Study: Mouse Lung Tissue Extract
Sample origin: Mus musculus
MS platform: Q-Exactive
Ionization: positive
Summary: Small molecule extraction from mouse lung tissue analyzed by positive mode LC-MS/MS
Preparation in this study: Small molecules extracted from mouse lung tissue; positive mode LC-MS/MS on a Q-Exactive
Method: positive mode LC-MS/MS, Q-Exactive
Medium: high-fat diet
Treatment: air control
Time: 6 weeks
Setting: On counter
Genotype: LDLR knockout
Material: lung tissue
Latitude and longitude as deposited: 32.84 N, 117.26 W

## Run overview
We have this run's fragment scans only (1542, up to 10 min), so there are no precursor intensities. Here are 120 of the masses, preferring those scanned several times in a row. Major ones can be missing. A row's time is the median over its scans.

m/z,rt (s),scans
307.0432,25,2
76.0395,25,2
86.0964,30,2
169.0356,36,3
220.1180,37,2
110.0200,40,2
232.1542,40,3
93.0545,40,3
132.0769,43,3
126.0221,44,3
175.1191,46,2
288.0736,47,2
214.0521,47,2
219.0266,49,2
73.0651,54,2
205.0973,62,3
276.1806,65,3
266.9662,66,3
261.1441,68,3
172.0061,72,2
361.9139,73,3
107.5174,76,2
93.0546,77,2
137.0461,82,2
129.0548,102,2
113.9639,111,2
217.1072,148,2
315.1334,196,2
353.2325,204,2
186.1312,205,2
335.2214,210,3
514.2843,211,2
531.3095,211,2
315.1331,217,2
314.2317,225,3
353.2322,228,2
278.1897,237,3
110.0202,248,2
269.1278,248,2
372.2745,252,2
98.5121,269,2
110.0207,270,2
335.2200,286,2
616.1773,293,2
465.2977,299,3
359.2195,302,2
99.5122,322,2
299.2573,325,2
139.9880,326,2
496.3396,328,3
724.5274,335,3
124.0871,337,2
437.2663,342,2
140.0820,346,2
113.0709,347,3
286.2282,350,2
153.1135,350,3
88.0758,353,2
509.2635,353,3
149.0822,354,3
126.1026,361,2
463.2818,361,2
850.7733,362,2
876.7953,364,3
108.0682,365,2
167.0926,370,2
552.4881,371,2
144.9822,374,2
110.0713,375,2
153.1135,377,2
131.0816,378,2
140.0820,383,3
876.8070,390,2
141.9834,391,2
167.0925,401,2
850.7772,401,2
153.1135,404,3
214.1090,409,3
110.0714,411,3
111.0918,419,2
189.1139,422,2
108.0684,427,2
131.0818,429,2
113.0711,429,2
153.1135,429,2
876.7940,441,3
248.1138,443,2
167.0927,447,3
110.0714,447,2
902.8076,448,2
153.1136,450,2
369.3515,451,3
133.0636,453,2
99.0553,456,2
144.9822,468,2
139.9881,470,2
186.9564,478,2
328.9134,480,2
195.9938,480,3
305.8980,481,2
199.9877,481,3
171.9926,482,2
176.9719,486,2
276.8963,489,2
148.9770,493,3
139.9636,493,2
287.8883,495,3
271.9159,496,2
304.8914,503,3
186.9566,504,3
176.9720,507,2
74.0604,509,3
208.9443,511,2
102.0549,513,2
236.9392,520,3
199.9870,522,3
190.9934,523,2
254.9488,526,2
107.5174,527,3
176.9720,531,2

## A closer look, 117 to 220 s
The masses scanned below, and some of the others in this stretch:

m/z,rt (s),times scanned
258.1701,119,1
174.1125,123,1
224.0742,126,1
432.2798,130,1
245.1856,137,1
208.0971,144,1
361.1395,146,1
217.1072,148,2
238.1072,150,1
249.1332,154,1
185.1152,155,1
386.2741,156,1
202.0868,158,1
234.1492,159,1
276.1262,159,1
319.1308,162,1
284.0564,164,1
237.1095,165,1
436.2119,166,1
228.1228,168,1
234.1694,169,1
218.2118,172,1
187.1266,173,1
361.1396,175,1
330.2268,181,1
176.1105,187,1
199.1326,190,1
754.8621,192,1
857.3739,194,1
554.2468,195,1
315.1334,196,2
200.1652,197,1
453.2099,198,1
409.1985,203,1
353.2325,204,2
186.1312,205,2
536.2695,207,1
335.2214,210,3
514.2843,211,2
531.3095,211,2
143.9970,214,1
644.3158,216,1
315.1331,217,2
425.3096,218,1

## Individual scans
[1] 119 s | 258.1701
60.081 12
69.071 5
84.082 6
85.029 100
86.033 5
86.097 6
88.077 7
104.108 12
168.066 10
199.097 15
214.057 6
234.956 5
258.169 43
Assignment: Level 3: CAR 6:1 | C13H23NO4 | [M+H]+.
Fragment ions: 258.169 C13H24NO4+ precursor; 199.097 C10H15O4+ (loss of C3H9N); 88.077 C4H10NO+ (loss of C9H14O3); 86.097 C5H12N+ (loss of C8H12O4); 85.029 C4H5O2+ (loss of C9H19NO2); 84.082 C5H10N+ (loss of C8H14O4); 69.071 C5H9+ (loss of C8H15NO4); 60.081 C3H10N+ (loss of C10H14O4)

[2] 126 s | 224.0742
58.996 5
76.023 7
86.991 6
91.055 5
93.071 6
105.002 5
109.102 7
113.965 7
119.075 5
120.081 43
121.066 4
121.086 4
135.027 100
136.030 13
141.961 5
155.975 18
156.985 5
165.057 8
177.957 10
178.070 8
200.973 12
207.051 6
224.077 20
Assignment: C11H14NO2S+; most likely C11H13NO2S as [M+H]+. No structure assigned. Likely class: Carboxylic acids and derivatives.
Fragment ions: 135.027 C8H7S+ (loss of C3H7NO2); 120.081 C8H10N+ (loss of C3H4O2S); 113.965 C3NO2S+ (loss of C8H14); 109.102 C8H13+ (loss of C3HNO2S); 93.071 C7H9+ (loss of C4H5NO2S); 91.055 C7H7+ (loss of C4H7NO2S); 86.991 C3H3OS+ (loss of C8H11NO); 76.023 C2H6NS+ (loss of C9H8O2); 58.996 C2H3S+ (loss of C9H11NO2)
Chance of each structure for C11H13NO2S [M+H]+: 2-(4-methylphenyl)-1,3-thiazolidine-4-carboxylic acid, Cc1ccc(C2NC(C(=O)O)CS2)cc1 0.40; 2-benzyl-1,3-thiazolidine-4-carboxylic acid, O=C(O)C1CSC(Cc2ccccc2)N1 0.10; 2-(2-methylphenyl)-1,3-thiazolidine-4-carboxylic acid, Cc1ccccc1C1NC(C(=O)O)CS1 0.08; none of these 0.42

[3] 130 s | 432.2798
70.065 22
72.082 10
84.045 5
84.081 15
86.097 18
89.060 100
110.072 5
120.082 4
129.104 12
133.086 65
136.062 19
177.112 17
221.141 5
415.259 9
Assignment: Composition C18H42NO10+; not identified further. Likely class: Organooxygen compounds.
Fragment ions: 177.112 C8H17O4+; 133.086 C6H13O3+; 89.060 C4H9O2+

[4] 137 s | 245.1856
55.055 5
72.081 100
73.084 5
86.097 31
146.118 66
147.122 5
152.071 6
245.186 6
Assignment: C12H25N2O3+; most likely C12H24N2O3 as [M+H]+. No structure assigned. Likely class: Carboxylic acids and derivatives.
Fragment ions: 245.186 C12H25N2O3+ precursor; 146.118 C7H16NO2+ (loss of C5H9NO); 86.097 C5H12N+ (loss of C7H13NO3); 72.081 C4H10N+ (loss of C8H15NO3); 55.055 C4H7+ (loss of C8H18N2O3)

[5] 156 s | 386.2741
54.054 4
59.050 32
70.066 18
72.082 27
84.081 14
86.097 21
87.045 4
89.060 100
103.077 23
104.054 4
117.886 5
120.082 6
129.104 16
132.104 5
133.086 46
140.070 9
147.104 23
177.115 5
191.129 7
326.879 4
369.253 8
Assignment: Composition C17H40NO8+; not identified further. Likely class: Organooxygen compounds.
Fragment ions: 133.086 C6H13O3+; 89.060 C4H9O2+; 87.045 C4H7O2+; 59.050 C3H7O+

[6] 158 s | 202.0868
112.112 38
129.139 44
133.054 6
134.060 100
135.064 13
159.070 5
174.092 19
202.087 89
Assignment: Composition C12H12NO2+; not identified further.
Fragment ions: 202.087 C12H12NO2+ precursor; 174.092 C11H12NO+ (loss of CO); 134.060 C8H8NO+ (loss of C4H4O)
Chance of each structure for C12H11NO2 [M+H]+: 1H-indol-5-yl cyclopropanecarboxylate, O=C(Oc1ccc2[nH]ccc2c1)C1CC1 0.08; 1H-indol-3-yl but-2-enoate, CC=CC(=O)Oc1c[nH]c2ccccc12 0.04; none of these 0.88

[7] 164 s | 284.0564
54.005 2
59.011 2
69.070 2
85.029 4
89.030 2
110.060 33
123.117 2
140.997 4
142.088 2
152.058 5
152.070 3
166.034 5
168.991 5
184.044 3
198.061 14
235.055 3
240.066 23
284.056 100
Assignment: Composition C10H15NNaO5S+; not identified further. Likely class: Carboxylic acids and derivatives. This ion alone may not settle the call.
Fragment ions: 284.056 C10H15NNaO5S+ precursor; 240.066 C9H15NNaO3S+ (loss of CO2); 184.044 C8H10NO2S+ (loss of C2H5NaO3); 152.070 C8H10NO2+ (loss of C2H5NaO3S); 123.117 C9H15+ (loss of CNNaO5S); 110.060 C6H8NO+ (loss of C4H7NaO4S); 85.029 C4H5O2+ (loss of C6H10NNaO3S); 69.070 C5H9+

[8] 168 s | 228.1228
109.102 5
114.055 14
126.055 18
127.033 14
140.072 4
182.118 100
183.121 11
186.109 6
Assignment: C11H18NO4+; most likely C11H17NO4 as [M+H]+. No structure assigned. Likely class: Carboxylic acids and derivatives.
Fragment ions: 182.118 C10H16NO2+ (loss of CH2O2); 126.055 C6H8NO2+ (loss of C5H10O2); 114.055 C5H8NO2+ (loss of C6H10O2)
Chance of each structure for C11H17NO4 [M+H]+: 2-(2,6-dioxopiperidin-1-yl)-4-methylpentanoic acid, CC(C)CC(C(=O)O)N1C(=O)CCCC1=O 0.14; 2-(2,6-dioxopiperidin-1-yl)-3-methylpentanoic acid, CCC(C)C(C(=O)O)N1C(=O)CCCC1=O 0.14; 2-(2,6-dioxopiperidin-1-yl)hexanoic acid, CCCCC(C(=O)O)N1C(=O)CCCC1=O 0.08; none of these 0.64

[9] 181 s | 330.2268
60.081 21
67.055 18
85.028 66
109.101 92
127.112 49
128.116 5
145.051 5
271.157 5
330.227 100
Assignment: [M+H]+ of CAR 10:1;O, C17H31NO5 (rule-based lipid annotation). Only the carbons, unsaturation and extra oxygens of the chain are known.
Fragment ions: 330.227 C17H32NO5+ precursor; 145.051 C6H9O4+ (loss of C11H23NO); 127.112 C8H15O+; 109.101 C8H13+; 85.028 C4H5O2+; 67.055 C5H7+; 60.081 C3H10N+

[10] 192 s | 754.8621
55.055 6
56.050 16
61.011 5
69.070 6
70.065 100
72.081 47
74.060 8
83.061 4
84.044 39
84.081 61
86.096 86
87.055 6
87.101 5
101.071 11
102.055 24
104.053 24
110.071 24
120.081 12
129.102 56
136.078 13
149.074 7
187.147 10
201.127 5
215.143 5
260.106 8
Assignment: By mass alone: 120.081 C8H10N+, 102.055 C4H8NO2+, 101.071 C4H9N2O+, 87.055 C3H7N2O+, 86.096 C5H12N+, 84.081 C5H10N+, 84.044 C4H6NO+, 74.060 C3H8NO+, 72.081 C4H10N+, 70.065 C4H8N+, 69.070 C5H9+, 56.050 C3H6N+, 55.055 C4H7+. Commonly read as 86.096 (leucine or isoleucine immonium), 84.081 (lysine or pipecolate immonium), 84.044 (glutamate or glutamine fragment), though other structures fit.

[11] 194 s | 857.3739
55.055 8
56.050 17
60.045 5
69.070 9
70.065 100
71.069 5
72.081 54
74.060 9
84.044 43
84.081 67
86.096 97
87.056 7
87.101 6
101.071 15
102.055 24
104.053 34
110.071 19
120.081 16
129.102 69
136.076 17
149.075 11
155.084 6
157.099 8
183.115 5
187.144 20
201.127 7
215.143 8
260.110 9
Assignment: By mass alone: 136.076 C8H10NO+, 120.081 C8H10N+, 102.055 C4H8NO2+, 101.071 C4H9N2O+, 87.056 C3H7N2O+, 86.096 C5H12N+, 84.081 C5H10N+, 84.044 C4H6NO+, 74.060 C3H8NO+, 72.081 C4H10N+, 70.065 C4H8N+, 69.070 C5H9+, 60.045 C2H6NO+, 56.050 C3H6N+, 55.055 C4H7+. Commonly read as 136.076 (tyrosine immonium), 120.081 (phenylalanine immonium), 86.096 (leucine or isoleucine immonium), though other structures fit.

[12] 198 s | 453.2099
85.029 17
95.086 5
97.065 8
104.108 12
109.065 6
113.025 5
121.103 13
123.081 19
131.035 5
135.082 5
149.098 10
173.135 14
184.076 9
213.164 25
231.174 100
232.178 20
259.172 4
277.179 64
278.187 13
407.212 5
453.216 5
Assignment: C23H33O9+; most likely C23H32O9 as [M+H]+. No structure assigned.
Fragment ions: 453.216 C23H33O9+ precursor; 278.187 C17H26O3+•; 277.179 C17H25O3+ (loss of C6H8O6); 231.174 C16H23O+; 213.164 C16H21+; 123.081 C8H11O+; 109.065 C7H9O+; 97.065 C6H9O+; 95.086 C7H11+; 85.029 C4H5O2+
Chance of each structure for C23H32O9 [M+H]+: CC1(C(=O)OC2OC(C(=O)O)C(O)C(O)C2O)CCCC2(C)C3CCC(=O)C=C3CCC12 (in silico) 0.14; none of these 0.86

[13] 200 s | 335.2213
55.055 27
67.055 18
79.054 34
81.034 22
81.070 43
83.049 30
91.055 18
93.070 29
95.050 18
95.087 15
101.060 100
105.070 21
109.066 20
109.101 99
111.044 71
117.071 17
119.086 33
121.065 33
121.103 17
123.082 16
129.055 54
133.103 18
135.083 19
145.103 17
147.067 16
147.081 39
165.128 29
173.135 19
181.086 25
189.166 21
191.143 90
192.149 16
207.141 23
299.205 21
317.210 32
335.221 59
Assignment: Level 3: related to FA 20:4;O, with +O -H2 (+13.9793 Da). Formula C20H30O4, [M+H]+. Treat the relationship as a lead only.
Fragment ions: 335.221 C20H31O4+ precursor; 317.210 C20H29O3+ (loss of H2O); 191.143 C13H19O+ (loss of C7H12O3); 147.081 C10H11O+ (loss of C10H20O3); 129.055 C6H9O3+; 121.065 C8H9O+; 119.086 C9H11+; 111.044 C6H7O2+; 109.101 C8H13+; 105.070 C8H9+; 101.060 C5H9O2+; 95.087 C7H11+; 93.070 C7H9+; 91.055 C7H7+; 83.049 C5H7O+; 81.070 C6H9+; 81.034 C5H5O+; 79.054 C6H7+; 67.055 C5H7+; 55.055 C4H7+

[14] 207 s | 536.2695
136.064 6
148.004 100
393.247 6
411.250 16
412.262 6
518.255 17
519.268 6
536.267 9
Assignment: Tentatively CC(CCC(=O)NCCS(=O)(=O)O)C1CCC2C3C(O)CC4CC(O)CCC4(C)C3CC(=O)C12C or a related isomer (C26H43NO7S, [M+Na]+). Likely class: Steroids and steroid derivatives.
Fragment ions: 536.267 C26H43NNaO7S+ precursor; 518.255 C26H41NNaO6S+ (loss of H2O); 411.250 C24H36NaO4+ (loss of C2H7NO3S); 393.247 C23H37O3S+ (loss of C3H6NNaO4)

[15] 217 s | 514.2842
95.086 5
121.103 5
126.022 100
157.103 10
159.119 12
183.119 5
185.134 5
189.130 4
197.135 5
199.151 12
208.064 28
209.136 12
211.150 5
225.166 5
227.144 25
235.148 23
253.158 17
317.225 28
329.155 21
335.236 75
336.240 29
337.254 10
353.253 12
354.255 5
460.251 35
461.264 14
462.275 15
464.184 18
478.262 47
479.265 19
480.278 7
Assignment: Comes out with scan 14, and together they fit one molecule, C26H43NO7S, as [M+Na]+ there and [M+H]+ here. Going by this scan only: Tentatively 7-oxo-taurodeoxycholate, CC(CCC(=O)NCCS(=O)(=O)O)C1CCC2C3C(=O)CC4CC(O)CCC4(C)C3CC(O)C12C (C26H43NO7S, [M+H]+). Likely class: Steroids and steroid derivatives.
Fragment ions: 478.262 C26H40NO5S+ (loss of 2 H2O); 460.251 C26H38NO4S+ (loss of 3 H2O); 335.236 C24H31O+; 317.225 C24H29+; 253.158 C18H21O+; 235.148 C18H19+; 227.144 C16H19O+; 209.136 C13H21S+; 208.064 C7H14NO4S+; 199.151 C12H23S+; 197.135 C12H21S+; 189.130 C10H21OS+; 183.119 C11H19S+; 126.022 C2H8NO3S+; 95.086 C7H11+
Chance of each structure for C26H43NO7S [M+H]+: 7-oxo-taurodeoxycholate, CC(CCC(=O)NCCS(=O)(=O)O)C1CCC2C3C(=O)CC4CC(O)CCC4(C)C3CC(O)C12C 0.52; none of these 0.48

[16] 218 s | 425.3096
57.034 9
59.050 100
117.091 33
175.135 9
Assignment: [M+H]+, C21H44O8, C(C)(COC(C)COC(C)COC(C)CO)OCC(C)OCC(C)OCC(C)O, PPG (7) [level 2]. (Organic oxygen compounds > Organooxygen compounds).
Fragment ions: 117.091 C6H13O2+; 59.050 C3H7O+; 57.034 C3H5O+

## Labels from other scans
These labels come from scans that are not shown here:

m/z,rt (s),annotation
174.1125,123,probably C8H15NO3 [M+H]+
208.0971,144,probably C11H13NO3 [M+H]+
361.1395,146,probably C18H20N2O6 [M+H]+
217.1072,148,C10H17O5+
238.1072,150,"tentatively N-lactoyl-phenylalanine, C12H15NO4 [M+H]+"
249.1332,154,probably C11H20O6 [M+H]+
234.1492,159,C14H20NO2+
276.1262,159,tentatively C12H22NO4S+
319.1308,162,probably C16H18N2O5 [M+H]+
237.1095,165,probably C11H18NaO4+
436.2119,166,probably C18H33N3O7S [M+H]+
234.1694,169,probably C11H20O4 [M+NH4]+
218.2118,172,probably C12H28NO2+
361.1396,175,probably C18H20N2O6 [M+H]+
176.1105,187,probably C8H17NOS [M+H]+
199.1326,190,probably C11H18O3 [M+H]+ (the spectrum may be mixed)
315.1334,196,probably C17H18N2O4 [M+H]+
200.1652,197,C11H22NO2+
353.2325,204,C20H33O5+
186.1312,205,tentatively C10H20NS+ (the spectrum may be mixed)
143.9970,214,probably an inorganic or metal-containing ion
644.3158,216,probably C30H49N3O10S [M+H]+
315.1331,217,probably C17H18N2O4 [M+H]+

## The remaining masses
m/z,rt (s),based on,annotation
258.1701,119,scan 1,"CAR 6:1, C13H23NO4 [M+H]+"
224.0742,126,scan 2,probably C11H13NO2S [M+H]+
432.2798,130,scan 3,C18H42NO10+
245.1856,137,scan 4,probably C12H24N2O3 [M+H]+
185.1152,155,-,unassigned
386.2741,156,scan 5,C17H40NO8+
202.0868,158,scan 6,C12H12NO2+
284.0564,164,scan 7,probably C10H15NNaO5S+
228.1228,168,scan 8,probably C11H17NO4 [M+H]+
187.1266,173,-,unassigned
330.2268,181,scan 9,"CAR 10:1;O, C17H31NO5 [M+H]+"
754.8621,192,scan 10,unassigned
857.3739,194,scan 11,unassigned
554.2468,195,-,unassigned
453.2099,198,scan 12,probably C23H32O9 [M+H]+
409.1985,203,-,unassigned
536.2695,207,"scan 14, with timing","tentatively CC(CCC(=O)NCCS(=O)(=O)O)C1CCC2C3C(O)CC4CC(O)CCC4(C)C3CC(=O)C12C or an isomer, C26H43NO7S [M+Na]+, though it may just be [M+Na]+ of the molecule that gives 514.2843 (tentatively 7-oxo-taurodeoxycholate)"
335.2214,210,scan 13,probably C20H30O4 [M+H]+
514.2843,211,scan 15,"tentatively 7-oxo-taurodeoxycholate, C26H43NO7S [M+H]+"
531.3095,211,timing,probably [M+NH4]+ of the molecule that gives 514.2843 (tentatively 7-oxo-taurodeoxycholate)
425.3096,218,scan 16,"putatively PPG (7), C21H44O8 [M+H]+, usually a lab contaminant"

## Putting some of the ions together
- At 211 s, 2 masses probably come from one molecule, tentatively 7-oxo-taurodeoxycholate (C26H43NO7S): 514.2843 [M+H]+ and 531.3095 [M+NH4]+.